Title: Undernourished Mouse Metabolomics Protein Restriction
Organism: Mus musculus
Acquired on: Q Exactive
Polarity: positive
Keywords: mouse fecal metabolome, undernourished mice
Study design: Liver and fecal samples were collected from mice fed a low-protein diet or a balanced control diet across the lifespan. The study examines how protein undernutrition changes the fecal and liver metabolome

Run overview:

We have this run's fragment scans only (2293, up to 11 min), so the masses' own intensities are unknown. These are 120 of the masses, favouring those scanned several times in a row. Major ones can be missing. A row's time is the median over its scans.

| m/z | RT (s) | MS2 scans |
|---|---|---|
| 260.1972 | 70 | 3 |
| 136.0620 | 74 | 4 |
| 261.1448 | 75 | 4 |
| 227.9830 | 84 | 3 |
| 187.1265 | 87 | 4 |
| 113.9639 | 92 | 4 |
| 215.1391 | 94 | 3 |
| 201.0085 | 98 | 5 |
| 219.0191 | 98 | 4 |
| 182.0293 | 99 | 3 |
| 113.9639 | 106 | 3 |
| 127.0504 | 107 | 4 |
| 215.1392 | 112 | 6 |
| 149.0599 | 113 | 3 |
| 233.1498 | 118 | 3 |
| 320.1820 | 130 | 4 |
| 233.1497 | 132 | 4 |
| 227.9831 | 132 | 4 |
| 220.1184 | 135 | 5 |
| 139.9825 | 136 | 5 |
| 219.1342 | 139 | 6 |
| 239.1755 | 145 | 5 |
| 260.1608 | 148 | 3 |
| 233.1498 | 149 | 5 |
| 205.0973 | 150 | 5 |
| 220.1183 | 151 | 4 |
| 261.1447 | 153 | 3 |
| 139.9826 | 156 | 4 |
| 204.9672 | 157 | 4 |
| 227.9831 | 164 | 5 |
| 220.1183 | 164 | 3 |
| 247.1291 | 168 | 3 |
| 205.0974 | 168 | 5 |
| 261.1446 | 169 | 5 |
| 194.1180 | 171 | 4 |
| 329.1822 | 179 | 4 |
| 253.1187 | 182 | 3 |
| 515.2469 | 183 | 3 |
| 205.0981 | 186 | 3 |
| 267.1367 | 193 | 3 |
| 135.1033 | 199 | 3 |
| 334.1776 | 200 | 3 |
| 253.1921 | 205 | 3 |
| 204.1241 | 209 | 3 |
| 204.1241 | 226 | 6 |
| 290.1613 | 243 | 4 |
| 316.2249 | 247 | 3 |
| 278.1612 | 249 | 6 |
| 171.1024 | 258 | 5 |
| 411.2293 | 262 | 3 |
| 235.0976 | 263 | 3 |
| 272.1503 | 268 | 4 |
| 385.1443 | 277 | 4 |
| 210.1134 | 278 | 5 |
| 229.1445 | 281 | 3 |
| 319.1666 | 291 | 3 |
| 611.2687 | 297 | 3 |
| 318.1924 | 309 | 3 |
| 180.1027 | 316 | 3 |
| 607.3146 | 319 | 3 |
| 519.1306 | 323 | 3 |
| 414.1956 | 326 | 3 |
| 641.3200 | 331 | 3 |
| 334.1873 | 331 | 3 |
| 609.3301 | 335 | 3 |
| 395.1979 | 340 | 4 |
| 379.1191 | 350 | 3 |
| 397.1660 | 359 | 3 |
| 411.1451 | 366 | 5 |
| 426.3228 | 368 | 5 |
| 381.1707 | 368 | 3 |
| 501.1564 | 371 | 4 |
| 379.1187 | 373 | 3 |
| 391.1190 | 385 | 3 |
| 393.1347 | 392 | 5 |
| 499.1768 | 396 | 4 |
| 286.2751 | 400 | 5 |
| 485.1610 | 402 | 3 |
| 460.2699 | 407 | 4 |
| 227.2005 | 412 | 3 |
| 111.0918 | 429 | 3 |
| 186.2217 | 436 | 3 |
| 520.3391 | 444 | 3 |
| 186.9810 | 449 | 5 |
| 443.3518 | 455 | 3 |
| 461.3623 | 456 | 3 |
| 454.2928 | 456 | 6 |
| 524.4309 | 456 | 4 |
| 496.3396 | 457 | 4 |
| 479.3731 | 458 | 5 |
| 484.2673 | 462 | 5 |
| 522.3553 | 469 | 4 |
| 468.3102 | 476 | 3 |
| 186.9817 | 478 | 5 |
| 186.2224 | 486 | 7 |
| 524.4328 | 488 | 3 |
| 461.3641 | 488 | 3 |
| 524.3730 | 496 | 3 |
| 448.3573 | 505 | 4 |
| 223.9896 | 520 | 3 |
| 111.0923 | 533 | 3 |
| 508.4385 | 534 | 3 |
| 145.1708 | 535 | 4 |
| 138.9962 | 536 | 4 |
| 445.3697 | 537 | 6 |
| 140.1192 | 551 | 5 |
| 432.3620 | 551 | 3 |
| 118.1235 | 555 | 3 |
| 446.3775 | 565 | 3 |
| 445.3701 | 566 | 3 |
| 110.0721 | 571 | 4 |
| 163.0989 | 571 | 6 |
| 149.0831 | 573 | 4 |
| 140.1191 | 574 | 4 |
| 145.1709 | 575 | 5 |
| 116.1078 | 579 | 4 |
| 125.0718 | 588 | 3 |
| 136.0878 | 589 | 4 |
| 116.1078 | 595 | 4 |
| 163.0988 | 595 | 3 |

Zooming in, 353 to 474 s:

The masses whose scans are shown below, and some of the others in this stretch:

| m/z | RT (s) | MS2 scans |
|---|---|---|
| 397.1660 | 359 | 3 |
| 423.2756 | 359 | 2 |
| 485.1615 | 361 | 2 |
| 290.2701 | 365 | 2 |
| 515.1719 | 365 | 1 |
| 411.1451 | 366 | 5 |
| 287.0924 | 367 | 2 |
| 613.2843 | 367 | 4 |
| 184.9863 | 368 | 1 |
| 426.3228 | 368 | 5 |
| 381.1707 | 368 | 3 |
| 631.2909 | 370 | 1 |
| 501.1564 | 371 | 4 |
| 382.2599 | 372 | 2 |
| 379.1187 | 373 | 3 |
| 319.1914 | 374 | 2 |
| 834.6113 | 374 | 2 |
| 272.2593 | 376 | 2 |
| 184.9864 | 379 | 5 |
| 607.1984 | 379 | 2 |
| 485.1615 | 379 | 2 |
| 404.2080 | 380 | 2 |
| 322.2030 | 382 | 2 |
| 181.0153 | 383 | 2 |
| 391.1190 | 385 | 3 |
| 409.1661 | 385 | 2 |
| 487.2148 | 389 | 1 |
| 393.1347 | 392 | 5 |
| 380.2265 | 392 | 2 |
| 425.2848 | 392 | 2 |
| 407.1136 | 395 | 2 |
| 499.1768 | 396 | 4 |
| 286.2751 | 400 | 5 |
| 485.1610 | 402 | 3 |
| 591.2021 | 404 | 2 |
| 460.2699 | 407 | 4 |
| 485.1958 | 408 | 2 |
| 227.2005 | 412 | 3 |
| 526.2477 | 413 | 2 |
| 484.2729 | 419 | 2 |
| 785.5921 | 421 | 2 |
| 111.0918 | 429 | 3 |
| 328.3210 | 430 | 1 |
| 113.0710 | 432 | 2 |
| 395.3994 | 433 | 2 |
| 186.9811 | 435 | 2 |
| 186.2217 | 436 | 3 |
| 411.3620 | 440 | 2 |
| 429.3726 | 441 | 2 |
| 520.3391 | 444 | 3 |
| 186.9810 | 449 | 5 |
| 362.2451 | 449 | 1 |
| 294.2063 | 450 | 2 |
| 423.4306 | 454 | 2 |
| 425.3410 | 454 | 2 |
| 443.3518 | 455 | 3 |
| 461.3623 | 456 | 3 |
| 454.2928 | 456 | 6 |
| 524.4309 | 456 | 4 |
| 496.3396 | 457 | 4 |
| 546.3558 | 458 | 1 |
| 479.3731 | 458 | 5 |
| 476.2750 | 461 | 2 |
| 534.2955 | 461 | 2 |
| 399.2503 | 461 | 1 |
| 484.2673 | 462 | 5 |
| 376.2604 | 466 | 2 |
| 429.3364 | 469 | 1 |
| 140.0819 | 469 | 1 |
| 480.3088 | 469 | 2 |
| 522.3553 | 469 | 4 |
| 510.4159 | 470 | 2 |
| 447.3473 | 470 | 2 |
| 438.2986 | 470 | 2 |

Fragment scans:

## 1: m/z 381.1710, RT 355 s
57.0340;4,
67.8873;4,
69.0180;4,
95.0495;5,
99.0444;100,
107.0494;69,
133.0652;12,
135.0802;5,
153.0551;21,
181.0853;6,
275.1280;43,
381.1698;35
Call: Ranked ion formulas (unconfirmed): C23H25O5+, score 0.83. If right, neutral C23H24O5, [M+H]+. Assuming C23H25O5+: fragments: 275.1280 C16H19O4+, 181.0853 C10H13O3+, 153.0551 C8H9O3+, 135.0802 C9H11O+, 133.0652 C9H9O+, 107.0494 C7H7O+, 99.0444 C5H7O2+, 95.0495 C6H7O+. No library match.

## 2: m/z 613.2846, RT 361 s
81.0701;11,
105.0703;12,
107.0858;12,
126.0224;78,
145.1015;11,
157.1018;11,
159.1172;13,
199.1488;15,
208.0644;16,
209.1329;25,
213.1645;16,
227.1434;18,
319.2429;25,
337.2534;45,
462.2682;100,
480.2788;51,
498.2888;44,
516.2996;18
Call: [M+NH4]+ of C26H45NO10S2; a weak lead is 3-Sulfocholyltaurine, CC(CCC(=O)NCCS(=O)(=O)O)C1CCC2C3C(O)CC4CC(OS(=O)(=O)O)CCC4(C)C3CC(O)C12C or something close to it.
Assigned peaks: 81.0701 = C6H9+; 105.0703 = C8H9+; 107.0858 = C8H11+; 126.0224 = C2H8NO3S+; 145.1015 = C11H13+; 157.1018 = C12H13+; 159.1172 = C12H15+; 199.1488 = C15H19+; 208.0644 = C7H14NO4S+; 213.1645 = C16H21+; 227.1434 = C16H19O+; 498.2888 = C23H48NO6S2+; 516.2996 = C26H46NO7S+ (loss of H3NO3S)
Possible structures for C26H45NO10S2 [M+NH4]+ (probability): 3-Sulfocholyltaurine, CC(CCC(=O)NCCS(=O)(=O)O)C1CCC2C3C(O)CC4CC(OS(=O)(=O)O)CCC4(C)C3CC(O)C12C: 0.26; CC(CCC(=O)NCCS(=O)(=O)O)C1CCC2C3C(OS(=O)(=O)O)CC4CC(O)CCC4(C)C3CC(O)C12C: 0.16; other: 0.58

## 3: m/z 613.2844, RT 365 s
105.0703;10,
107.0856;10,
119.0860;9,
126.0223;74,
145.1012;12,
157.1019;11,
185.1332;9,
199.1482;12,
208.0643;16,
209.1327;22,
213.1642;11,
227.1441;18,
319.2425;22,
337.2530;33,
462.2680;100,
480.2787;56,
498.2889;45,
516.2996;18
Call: [M+NH4]+ of C26H45NO10S2; a weak lead is 3-Sulfocholyltaurine, CC(CCC(=O)NCCS(=O)(=O)O)C1CCC2C3C(O)CC4CC(OS(=O)(=O)O)CCC4(C)C3CC(O)C12C or something close to it. Likely class: Steroids and steroid derivatives.
Assigned peaks: 105.0703 = C8H9+; 107.0856 = C8H11+; 119.0860 = C9H11+; 126.0223 = C2H8NO3S+; 145.1012 = C11H13+; 157.1019 = C12H13+; 185.1332 = C14H17+; 199.1482 = C15H19+; 208.0643 = C7H14NO4S+; 213.1642 = C16H21+; 227.1441 = C16H19O+; 498.2889 = C23H48NO6S2+; 516.2996 = C26H46NO7S+ (loss of H3NO3S)
Possible structures for C26H45NO10S2 [M+NH4]+ (probability): 3-Sulfocholyltaurine, CC(CCC(=O)NCCS(=O)(=O)O)C1CCC2C3C(O)CC4CC(OS(=O)(=O)O)CCC4(C)C3CC(O)C12C: 0.26; CC(CCC(=O)NCCS(=O)(=O)O)C1CCC2C3C(OS(=O)(=O)O)CC4CC(O)CCC4(C)C3CC(O)C12C: 0.16; other: 0.58

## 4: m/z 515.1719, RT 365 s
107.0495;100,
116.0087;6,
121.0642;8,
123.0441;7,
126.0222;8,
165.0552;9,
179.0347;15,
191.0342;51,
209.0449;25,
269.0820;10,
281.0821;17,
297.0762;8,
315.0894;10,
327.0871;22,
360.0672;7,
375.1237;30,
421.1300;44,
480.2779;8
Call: C30H27O8+; most likely C30H26O8 as [M+H]+. No structure assigned.
Assigned peaks: 107.0495 = C7H7O+; 121.0642 = C8H9O+; 123.0441 = C7H7O2+; 165.0552 = C9H9O3+; 179.0347 = C9H7O4+; 191.0342 = C10H7O4+; 209.0449 = C10H9O5+; 269.0820 = C16H13O4+; 281.0821 = C17H13O4+; 297.0762 = C17H13O5+; 315.0894 = C17H15O6+; 327.0871 = C18H15O6+; 375.1237 = C23H19O5+; 421.1300 = C24H21O7+ (loss of C6H6O)

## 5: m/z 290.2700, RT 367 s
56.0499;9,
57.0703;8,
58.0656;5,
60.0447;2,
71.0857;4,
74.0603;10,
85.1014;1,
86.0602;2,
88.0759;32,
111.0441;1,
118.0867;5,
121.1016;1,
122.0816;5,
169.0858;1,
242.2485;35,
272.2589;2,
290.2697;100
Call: C16H36NO3+; most likely C16H35NO3 as [M+H]+. No structure assigned. Likely class: Organonitrogen compounds.
Assigned peaks: 56.0499 = C3H6N+; 57.0703 = C4H9+; 58.0656 = C3H8N+; 60.0447 = C2H6NO+; 71.0857 = C5H11+; 74.0603 = C3H8NO+; 85.1014 = C6H13+; 86.0602 = C4H8NO+; 88.0759 = C4H10NO+; 118.0867 = C5H12NO2+; 122.0816 = C4H12NO3+; 242.2485 = C15H32NO+ (loss of CH4O2); 272.2589 = C16H34NO2+ (loss of H2O); 290.2697 = C16H36NO3+ (precursor)
Possible structures for C16H35NO3 [M+H]+ (probability): N,N-bis(2-hydroxyethyl)dodecan-1-amine oxide, CCCCCCCCCCCC[N+]([O-])(CCO)CCO: 0.49; other: 0.51

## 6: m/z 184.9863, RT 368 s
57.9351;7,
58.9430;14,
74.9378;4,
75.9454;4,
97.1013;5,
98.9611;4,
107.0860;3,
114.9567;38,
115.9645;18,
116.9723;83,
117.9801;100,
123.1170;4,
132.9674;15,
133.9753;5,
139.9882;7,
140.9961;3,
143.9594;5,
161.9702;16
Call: Likely inorganic or metal-containing ion.

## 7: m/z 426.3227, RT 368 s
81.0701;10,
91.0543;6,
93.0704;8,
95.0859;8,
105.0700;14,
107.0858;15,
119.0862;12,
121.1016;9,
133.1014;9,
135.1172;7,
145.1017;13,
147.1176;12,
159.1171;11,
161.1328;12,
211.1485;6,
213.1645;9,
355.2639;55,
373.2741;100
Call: C24H44NO5+; most likely C24H40O5 as [M+NH4]+. No structure assigned. Likely class: Steroids and steroid derivatives. A better scan would help confirm this.
Assigned peaks: 81.0701 = C6H9+; 91.0543 = C7H7+; 93.0704 = C7H9+; 95.0859 = C7H11+; 105.0700 = C8H9+; 107.0858 = C8H11+; 119.0862 = C9H11+; 121.1016 = C9H13+; 133.1014 = C10H13+; 135.1172 = C10H15+; 145.1017 = C11H13+; 147.1176 = C11H15+; 159.1171 = C12H15+; 161.1328 = C12H17+; 211.1485 = C16H19+; 213.1645 = C16H21+; 355.2639 = C24H35O2+; 373.2741 = C24H37O3+ (loss of 2 H2O + NH3)

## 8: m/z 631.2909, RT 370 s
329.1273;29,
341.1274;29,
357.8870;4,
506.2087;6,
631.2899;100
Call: Tentative composition C33H44KN4O6+. Another ion of the same compound would help confirm this.

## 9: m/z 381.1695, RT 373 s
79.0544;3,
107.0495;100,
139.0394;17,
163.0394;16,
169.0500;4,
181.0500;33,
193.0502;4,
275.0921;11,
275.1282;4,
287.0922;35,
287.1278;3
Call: Ranked ion formulas (unconfirmed): C23H25O5+, score 0.70. If right, neutral C23H24O5, [M+H]+. Assuming C23H25O5+: fragment formulas: 287.0922 C16H15O5+, 275.0921 C15H15O5+, 181.0500 C9H9O4+, 163.0394 C9H7O3+, 139.0394 C7H7O3+, 107.0495 C7H7O+. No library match.

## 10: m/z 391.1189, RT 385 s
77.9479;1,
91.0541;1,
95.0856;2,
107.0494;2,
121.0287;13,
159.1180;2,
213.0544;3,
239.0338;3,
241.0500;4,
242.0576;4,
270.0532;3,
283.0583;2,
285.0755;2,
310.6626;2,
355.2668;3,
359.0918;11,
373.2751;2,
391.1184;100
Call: Tentative composition C23H19O6+.
Assigned peaks: 91.0541 = C7H7+; 95.0856 = C7H11+; 107.0494 = C7H7O+; 121.0287 = C7H5O2+; 213.0544 = C13H9O3+; 241.0500 = C14H9O4+; 283.0583 = C16H11O5+; 285.0755 = C16H13O5+; 359.0918 = C22H15O5+ (loss of CH4O); 391.1184 = C23H19O6+ (precursor)

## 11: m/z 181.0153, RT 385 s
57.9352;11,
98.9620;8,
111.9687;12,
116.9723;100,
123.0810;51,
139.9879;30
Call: Likely inorganic or metal-containing ion.

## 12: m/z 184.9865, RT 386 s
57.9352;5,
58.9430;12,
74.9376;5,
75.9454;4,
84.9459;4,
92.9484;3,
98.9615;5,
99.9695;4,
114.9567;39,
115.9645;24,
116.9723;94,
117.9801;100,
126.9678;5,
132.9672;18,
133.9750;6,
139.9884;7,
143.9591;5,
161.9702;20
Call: Likely inorganic or metal-containing ion.

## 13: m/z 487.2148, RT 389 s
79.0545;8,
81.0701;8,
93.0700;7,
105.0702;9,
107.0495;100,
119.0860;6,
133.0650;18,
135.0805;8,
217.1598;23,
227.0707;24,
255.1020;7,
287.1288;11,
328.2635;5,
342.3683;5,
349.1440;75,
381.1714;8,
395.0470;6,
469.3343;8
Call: By mass alone: 119.0860 C9H11+, 105.0702 C8H9+, 93.0700 C7H9+, 81.0701 C6H9+, 79.0545 C6H7+. No confident formula. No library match.

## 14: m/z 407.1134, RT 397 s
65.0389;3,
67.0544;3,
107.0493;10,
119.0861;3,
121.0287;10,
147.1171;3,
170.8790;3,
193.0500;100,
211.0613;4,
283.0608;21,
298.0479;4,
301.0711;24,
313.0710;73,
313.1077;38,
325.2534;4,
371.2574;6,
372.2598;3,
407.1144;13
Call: C23H19O7+; most likely C23H18O7 as [M+H]+. No structure assigned.
Assigned peaks: 107.0493 = C7H7O+; 121.0287 = C7H5O2+; 193.0500 = C10H9O4+; 283.0608 = C16H11O5+; 301.0711 = C16H13O6+; 313.0710 = C17H13O6+ (loss of C6H6O); 407.1144 = C23H19O7+ (precursor)
Possible structures for C23H18O7 [M+H]+ (probability): COc1cc(O)c2c(=O)c(O)c(-c3ccc(O)cc3)oc2c1Cc1ccccc1O (in silico): 0.13; COc1cc(O)c2c(=O)c(O)c(-c3ccc(O)cc3)oc2c1Cc1ccc(O)cc1 (in silico): 0.03; other: 0.84

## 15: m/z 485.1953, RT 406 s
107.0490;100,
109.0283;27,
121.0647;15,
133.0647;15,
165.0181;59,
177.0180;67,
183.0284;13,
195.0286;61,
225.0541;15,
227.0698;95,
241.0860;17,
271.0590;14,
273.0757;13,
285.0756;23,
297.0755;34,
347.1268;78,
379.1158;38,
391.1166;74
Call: Ranked ion formulas (unconfirmed): C23H34O9P+, score 0.24; C30H29O6+, score 0.16. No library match.

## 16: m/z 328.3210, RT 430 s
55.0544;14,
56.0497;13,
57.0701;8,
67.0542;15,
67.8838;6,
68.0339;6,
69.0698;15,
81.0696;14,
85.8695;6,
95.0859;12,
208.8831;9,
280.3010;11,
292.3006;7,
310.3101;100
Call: C20H42NO2+; most likely C20H41NO2 as [M+H]+. No structure assigned. Likely class: Organooxygen compounds.
Assigned peaks: 55.0544 = C4H7+; 56.0497 = C3H6N+; 57.0701 = C4H9+; 67.0542 = C5H7+; 69.0698 = C5H9+; 81.0696 = C6H9+; 95.0859 = C7H11+; 280.3010 = C19H38N+ (loss of CH4O2); 292.3006 = C20H38N+ (loss of 2 H2O); 310.3101 = C20H40NO+ (loss of H2O)

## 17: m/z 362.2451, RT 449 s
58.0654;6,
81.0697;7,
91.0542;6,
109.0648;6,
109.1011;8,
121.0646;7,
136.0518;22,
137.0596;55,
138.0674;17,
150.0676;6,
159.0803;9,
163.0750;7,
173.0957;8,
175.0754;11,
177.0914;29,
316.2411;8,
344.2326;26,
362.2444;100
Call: Ion C20H32N3O3+; neutral C20H31N3O3, RDBE 7; structure open.
Assigned peaks: 58.0654 = C3H8N+; 81.0697 = C6H9+; 91.0542 = C7H7+; 109.0648 = C7H9O+; 109.1011 = C8H13+; 121.0646 = C8H9O+; 136.0518 = C6H6N3O+; 137.0596 = C8H9O2+; 138.0674 = C6H8N3O+; 159.0803 = C11H11O+; 163.0750 = C10H11O2+; 173.0957 = C12H13O+; 175.0754 = C11H11O2+; 177.0914 = C11H13O2+; 316.2411 = C19H30N3O+ (loss of CH2O2); 344.2326 = C20H30N3O2+ (loss of H2O); 362.2444 = C20H32N3O3+ (precursor)

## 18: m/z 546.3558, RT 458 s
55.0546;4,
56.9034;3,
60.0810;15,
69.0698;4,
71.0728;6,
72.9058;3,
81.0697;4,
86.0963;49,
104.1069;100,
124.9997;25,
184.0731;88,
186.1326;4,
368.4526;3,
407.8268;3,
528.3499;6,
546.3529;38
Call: LPC 20:3, C28H52NO7P, [M+H]+; lysophosphatidylcholine by its class-specific fragments. The chain is known only by its carbons and double bonds.
Assigned peaks: 60.0810 = C3H10N+; 69.0698 = C5H9+; 86.0963 = C5H12N+; 104.1069 = C5H14NO+; 124.9997 = C2H6O4P+; 184.0731 = C5H15NO4P+; 528.3499 = C28H51NO6P+ (loss of H2O); 546.3529 = C28H53NO7P+ (precursor)

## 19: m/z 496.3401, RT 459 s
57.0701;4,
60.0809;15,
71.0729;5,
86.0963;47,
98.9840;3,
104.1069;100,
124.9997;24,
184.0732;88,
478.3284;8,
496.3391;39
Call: Lipid: LPC 16:0 (C24H50NO7P, [M+H]+).
Assigned peaks: 60.0809 = C3H10N+; 86.0963 = C5H12N+; 104.1069 = C5H14NO+; 124.9997 = C2H6O4P+; 184.0732 = C5H15NO4P+; 478.3284 = C24H49NO6P+ (loss of H2O); 496.3391 = C24H51NO7P+ (precursor)

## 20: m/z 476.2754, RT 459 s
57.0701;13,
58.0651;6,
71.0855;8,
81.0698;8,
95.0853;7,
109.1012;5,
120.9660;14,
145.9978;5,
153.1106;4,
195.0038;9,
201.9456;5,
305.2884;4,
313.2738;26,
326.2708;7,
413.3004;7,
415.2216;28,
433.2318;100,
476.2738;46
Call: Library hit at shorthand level: LPE 16:0 | C21H44NO7P | [M+Na]+.
Assigned peaks: 57.0701 = C4H9+; 71.0855 = C5H11+; 81.0698 = C6H9+; 95.0853 = C7H11+; 109.1012 = C8H13+; 145.9978 = C2H6NNaO3P+; 195.0038 = C3H9NaO6P+; 313.2738 = C19H37O3+; 415.2216 = C19H37NaO6P+ (loss of C2H7NO); 433.2318 = C19H39NaO7P+ (loss of C2H5N); 476.2738 = C21H44NNaO7P+ (precursor)

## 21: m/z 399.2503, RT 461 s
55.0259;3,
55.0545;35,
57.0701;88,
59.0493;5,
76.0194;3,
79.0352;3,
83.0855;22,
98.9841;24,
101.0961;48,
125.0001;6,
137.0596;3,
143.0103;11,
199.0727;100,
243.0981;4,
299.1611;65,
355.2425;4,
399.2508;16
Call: Best structure, with high confidence: Tri(butoxyethyl)phosphate, CCCCOCCOP(=O)(OCCOCCCC)OCCOCCCC (C18H39O7P, [M+H]+). Likely class: Organic phosphoric acids and derivatives.
Assigned peaks: 55.0545 = C4H7+; 57.0701 = C4H9+; 59.0493 = C3H7O+; 83.0855 = C6H11+; 98.9841 = H4O4P+; 101.0961 = C6H13O+; 125.0001 = C2H6O4P+; 143.0103 = C2H8O5P+; 199.0727 = C6H16O5P+; 299.1611 = C12H28O6P+; 399.2508 = C18H40O7P+ (precursor)
Possible structures for C18H39O7P [M+H]+ (probability): Tri(butoxyethyl)phosphate, CCCCOCCOP(=O)(OCCOCCCC)OCCOCCCC: 0.97; other: 0.03

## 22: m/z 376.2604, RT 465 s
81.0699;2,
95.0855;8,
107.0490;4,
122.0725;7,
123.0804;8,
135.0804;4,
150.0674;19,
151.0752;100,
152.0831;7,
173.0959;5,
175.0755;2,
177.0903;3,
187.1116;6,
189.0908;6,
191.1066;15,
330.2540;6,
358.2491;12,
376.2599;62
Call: C21H34N3O3+; most likely C21H33N3O3 as [M+H]+. No structure assigned.
Assigned peaks: 95.0855 = C7H11+; 122.0725 = C6H8N3+; 123.0804 = C8H11O+; 135.0804 = C9H11O+; 150.0674 = C7H8N3O+; 151.0752 = C9H11O2+; 152.0831 = C7H10N3O+; 173.0959 = C12H13O+; 187.1116 = C13H15O+; 189.0908 = C12H13O2+; 191.1066 = C12H15O2+; 330.2540 = C20H32N3O+ (loss of CH2O2); 358.2491 = C21H32N3O2+ (loss of H2O); 376.2599 = C21H34N3O3+ (precursor)

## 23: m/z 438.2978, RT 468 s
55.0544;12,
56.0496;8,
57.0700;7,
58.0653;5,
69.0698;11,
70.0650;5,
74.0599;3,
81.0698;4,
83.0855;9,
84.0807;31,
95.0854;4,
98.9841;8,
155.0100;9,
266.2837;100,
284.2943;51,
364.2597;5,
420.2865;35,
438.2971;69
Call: Level 3: C21H44NO6P | [M+H]+ | LPE O-16:1 or isomer. The chain is known only by its carbons and double bonds.
Assigned peaks: 81.0698 = C6H9+; 83.0855 = C6H11+; 84.0807 = C5H10N+; 95.0854 = C7H11+; 98.9841 = H4O4P+; 155.0100 = C3H8O5P+; 266.2837 = C18H36N+; 284.2943 = C18H38NO+; 364.2597 = C18H39NO4P+ (loss of C3H6O2); 420.2865 = C21H43NO5P+ (loss of H2O); 438.2971 = C21H45NO6P+ (precursor)

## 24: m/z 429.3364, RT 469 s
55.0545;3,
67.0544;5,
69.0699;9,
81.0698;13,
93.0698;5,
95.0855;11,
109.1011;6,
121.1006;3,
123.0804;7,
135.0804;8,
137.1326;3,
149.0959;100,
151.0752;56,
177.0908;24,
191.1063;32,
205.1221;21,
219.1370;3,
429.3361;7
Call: Ion formula C28H45O3+; adduct and structure open. Likely class: Prenol lipids.
Assigned peaks: 67.0544 = C5H7+; 69.0699 = C5H9+; 81.0698 = C6H9+; 93.0698 = C7H9+; 95.0855 = C7H11+; 109.1011 = C8H13+; 123.0804 = C8H11O+; 135.0804 = C9H11O+; 149.0959 = C10H13O+; 151.0752 = C9H11O2+; 177.0908 = C11H13O2+; 191.1063 = C12H15O2+; 205.1221 = C13H17O2+; 429.3361 = C28H45O3+ (precursor)
Possible structures for C28H44O3 [M+H]+ (probability): CC(C)=CCCC(C)=CCCC(C)=CCCC(C)(O)CCc1c(C)c(O)cc(C)c1O: 0.06; CC(C)=CCCC(C)=CCCC(C)=CCCC(C)(O)CCc1cc(O)c(C)c(C)c1O: 0.05; CC(=CCCC1(C)CCc2cc(O)c(C)c(C)c2O1)CCC=C(C)CCCC(C)CO (in silico): 0.03; other: 0.86

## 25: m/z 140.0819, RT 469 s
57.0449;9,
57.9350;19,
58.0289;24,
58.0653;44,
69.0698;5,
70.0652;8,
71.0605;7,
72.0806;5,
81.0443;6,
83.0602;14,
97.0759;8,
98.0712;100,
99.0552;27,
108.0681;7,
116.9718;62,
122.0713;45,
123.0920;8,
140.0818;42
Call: C6H10N3O+; most likely C6H9N3O as [M+H]+. No structure assigned.
Assigned peaks: 57.0449 = C2H5N2+ (loss of C4H5NO); 58.0289 = C2H4NO+ (loss of C4H6N2); 58.0653 = C3H8N+ (loss of C3H2N2O); 69.0698 = C5H9+ (loss of CHN3O); 70.0652 = C4H8N+ (loss of C2H2N2O); 71.0605 = C3H7N2+ (loss of C3H3NO); 72.0806 = C4H10N+ (loss of C2N2O); 81.0443 = C4H5N2+ (loss of C2H5NO); 83.0602 = C4H7N2+ (loss of C2H3NO); 97.0759 = C5H9N2+ (loss of HNCO); 98.0712 = C4H8N3+ (loss of C2H2O); 99.0552 = C4H7N2O+ (loss of C2H3N); 122.0713 = C6H8N3+ (loss of H2O); 140.0818 = C6H10N3O+ (precursor)

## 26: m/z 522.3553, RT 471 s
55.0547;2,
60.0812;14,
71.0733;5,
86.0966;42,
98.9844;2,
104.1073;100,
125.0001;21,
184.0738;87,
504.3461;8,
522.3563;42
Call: Level 3: LPC 18:1 | C26H52NO7P | [M+H]+.
Assigned peaks: 60.0812 = C3H10N+; 86.0966 = C5H12N+; 104.1073 = C5H14NO+; 125.0001 = C2H6O4P+; 184.0738 = C5H15NO4P+; 504.3461 = C26H51NO6P+ (loss of H2O); 522.3563 = C26H53NO7P+ (precursor)

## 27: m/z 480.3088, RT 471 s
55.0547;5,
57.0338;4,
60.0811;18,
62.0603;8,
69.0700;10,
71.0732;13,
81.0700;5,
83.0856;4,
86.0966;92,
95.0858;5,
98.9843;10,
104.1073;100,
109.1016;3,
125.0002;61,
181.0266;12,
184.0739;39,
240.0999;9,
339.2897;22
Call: Ion formula C23H47NO7P+; adduct and structure open. Likely class: Glycerophospholipids.
Assigned peaks: 55.0547 = C4H7+; 60.0811 = C3H10N+; 62.0603 = C2H8NO+; 69.0700 = C5H9+; 81.0700 = C6H9+; 83.0856 = C6H11+; 86.0966 = C5H12N+; 95.0858 = C7H11+; 98.9843 = H4O4P+; 104.1073 = C5H14NO+; 125.0002 = C2H6O4P+; 181.0266 = C5H10O5P+; 184.0739 = C5H15NO4P+; 240.0999 = C8H19NO5P+; 339.2897 = C21H39O3+

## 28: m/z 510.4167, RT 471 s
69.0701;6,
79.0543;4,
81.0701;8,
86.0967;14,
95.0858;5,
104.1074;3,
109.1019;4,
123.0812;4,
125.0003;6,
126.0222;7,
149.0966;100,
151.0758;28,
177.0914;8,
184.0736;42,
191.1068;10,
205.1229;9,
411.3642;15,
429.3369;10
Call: By mass alone: 86.0967 C5H12N+, 81.0701 C6H9+, 69.0701 C5H9+. No confident formula. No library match.

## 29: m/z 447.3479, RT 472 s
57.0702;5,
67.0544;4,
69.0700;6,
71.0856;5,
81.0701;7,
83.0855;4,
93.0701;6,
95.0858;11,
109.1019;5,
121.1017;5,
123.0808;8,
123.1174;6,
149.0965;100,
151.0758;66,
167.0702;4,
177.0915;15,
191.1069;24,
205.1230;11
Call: [M+H]+ of C28H46O4; a weak lead is 13'-Carboxy-gamma-tocopherol, Cc1c(O)cc2c(c1C)OC(C)(CCCC(C)CCCC(C)CCCC(C)C(=O)O)CC2 or something close to it. Likely class: Prenol lipids.
Assigned peaks: 57.0702 = C4H9+; 67.0544 = C5H7+; 69.0700 = C5H9+; 71.0856 = C5H11+; 81.0701 = C6H9+; 83.0855 = C6H11+; 93.0701 = C7H9+; 95.0858 = C7H11+; 109.1019 = C8H13+; 121.1017 = C9H13+; 123.0808 = C8H11O+; 123.1174 = C9H15+; 149.0965 = C10H13O+; 151.0758 = C9H11O2+; 177.0915 = C11H13O2+; 191.1069 = C12H15O2+; 205.1230 = C13H17O2+

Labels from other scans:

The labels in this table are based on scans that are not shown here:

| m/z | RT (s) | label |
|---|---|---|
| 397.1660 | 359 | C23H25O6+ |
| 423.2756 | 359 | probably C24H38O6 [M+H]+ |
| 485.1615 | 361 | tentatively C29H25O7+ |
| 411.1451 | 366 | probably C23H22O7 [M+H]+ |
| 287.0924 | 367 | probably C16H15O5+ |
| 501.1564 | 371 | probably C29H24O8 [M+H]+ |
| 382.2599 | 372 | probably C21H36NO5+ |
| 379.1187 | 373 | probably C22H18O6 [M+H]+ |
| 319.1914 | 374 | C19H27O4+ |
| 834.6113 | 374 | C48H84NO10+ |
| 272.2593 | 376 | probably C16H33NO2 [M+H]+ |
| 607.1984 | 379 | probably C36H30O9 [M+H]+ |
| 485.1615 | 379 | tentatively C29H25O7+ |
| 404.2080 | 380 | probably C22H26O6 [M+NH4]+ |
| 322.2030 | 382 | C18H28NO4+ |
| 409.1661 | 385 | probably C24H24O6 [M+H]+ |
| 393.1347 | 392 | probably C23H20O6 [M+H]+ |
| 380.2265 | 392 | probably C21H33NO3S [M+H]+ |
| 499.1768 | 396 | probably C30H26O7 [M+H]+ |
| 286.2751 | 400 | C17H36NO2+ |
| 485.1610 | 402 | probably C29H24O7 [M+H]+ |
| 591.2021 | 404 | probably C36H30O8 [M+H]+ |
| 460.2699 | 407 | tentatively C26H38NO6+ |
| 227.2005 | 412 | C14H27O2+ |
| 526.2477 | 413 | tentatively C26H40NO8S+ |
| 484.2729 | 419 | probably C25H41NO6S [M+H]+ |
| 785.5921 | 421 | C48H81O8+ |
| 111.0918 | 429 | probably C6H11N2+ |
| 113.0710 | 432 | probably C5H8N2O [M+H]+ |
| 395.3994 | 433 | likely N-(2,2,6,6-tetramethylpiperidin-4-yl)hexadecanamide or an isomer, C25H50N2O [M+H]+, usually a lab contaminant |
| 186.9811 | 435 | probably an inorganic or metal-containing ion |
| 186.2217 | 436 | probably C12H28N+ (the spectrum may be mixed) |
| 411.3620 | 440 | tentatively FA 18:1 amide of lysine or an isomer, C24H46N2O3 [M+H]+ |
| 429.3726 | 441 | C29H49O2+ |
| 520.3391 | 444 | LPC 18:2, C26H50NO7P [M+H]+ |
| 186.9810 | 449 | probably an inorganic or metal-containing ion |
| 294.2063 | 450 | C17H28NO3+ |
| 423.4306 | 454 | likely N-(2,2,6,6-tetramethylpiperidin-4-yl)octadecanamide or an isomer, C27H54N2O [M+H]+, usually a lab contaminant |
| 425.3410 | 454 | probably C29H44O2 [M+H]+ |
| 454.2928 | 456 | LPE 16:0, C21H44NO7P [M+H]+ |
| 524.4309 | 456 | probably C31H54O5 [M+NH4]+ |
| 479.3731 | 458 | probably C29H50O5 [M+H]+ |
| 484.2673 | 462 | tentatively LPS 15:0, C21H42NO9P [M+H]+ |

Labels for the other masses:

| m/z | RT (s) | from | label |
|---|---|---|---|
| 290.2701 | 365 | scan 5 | probably C16H35NO3 [M+H]+ |
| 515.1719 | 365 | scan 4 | probably C30H26O8 [M+H]+ |
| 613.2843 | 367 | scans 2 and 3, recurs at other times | tentatively 3-Sulfocholyltaurine or an isomer, C26H45NO10S2 [M+NH4]+ (perhaps background, or a peak's tail) |
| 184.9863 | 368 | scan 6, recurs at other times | probably an inorganic or metal-containing ion (perhaps background, or a peak's tail) |
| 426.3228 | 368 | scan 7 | probably C24H40O5 [M+NH4]+ |
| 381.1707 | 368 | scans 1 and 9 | unassigned |
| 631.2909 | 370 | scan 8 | tentatively C33H44KN4O6+ |
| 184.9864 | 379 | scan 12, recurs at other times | probably an inorganic or metal-containing ion (perhaps background, or a peak's tail) |
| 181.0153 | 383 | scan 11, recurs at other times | probably an inorganic or metal-containing ion (perhaps background, or a peak's tail) |
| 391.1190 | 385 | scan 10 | tentatively C23H19O6+ |
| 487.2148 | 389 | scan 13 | unassigned |
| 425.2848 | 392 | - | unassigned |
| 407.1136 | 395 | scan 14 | probably C23H18O7 [M+H]+ |
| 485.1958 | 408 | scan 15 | unassigned |
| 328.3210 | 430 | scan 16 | probably C20H41NO2 [M+H]+ |
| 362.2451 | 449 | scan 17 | C20H32N3O3+ |
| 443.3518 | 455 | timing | probably [M+H-2H2O]+ of the molecule that gives 479.3731 (C29H50O5) |
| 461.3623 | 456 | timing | probably [M+H-H2O]+ of the molecule that gives 479.3731 (C29H50O5) |
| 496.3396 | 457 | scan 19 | LPC 16:0, C24H50NO7P [M+H]+ |
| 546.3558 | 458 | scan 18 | LPC 20:3, C28H52NO7P [M+H]+ |
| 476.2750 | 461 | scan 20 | putatively LPE 16:0, C21H44NO7P [M+Na]+ |
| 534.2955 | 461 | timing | probably [M+K]+ of the molecule that gives 496.3396 (LPC 16:0) |
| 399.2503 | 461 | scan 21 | Tri(butoxyethyl)phosphate, C18H39O7P [M+H]+, usually a lab contaminant |
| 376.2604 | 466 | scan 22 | probably C21H33N3O3 [M+H]+ |
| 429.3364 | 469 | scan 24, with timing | probably [M+H-H2O]+ of the molecule that gives 447.3473 (tentatively 13'-Carboxy-gamma-tocopherol or an isomer) |
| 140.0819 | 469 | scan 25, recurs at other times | probably C6H9N3O [M+H]+ (perhaps background, or a peak's tail) |
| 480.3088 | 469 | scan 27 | C23H47NO7P+ |
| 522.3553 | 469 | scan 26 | LPC 18:1, C26H52NO7P [M+H]+ |
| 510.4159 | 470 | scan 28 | unassigned |
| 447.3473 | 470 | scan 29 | tentatively 13'-Carboxy-gamma-tocopherol or an isomer, C28H46O4 [M+H]+ |
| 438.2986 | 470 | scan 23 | tentatively LPE O-16:1 or an isomer, C21H44NO6P [M+H]+ |

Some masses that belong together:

- At 457 s, 2 masses probably come from one molecule, LPC 16:0 (C24H50NO7P): 496.3396 [M+H]+ and 534.2955 [M+K]+.
- At 458 s, 3 masses probably come from one molecule, C29H50O5: 479.3731 [M+H]+, 461.3623 [M+H-H2O]+ and 443.3518 [M+H-2H2O]+.
- At 470 s, 2 masses probably come from one molecule, tentatively 13'-Carboxy-gamma-tocopherol or an isomer (C28H46O4): 447.3473 [M+H]+ and 429.3364 [M+H-H2O]+.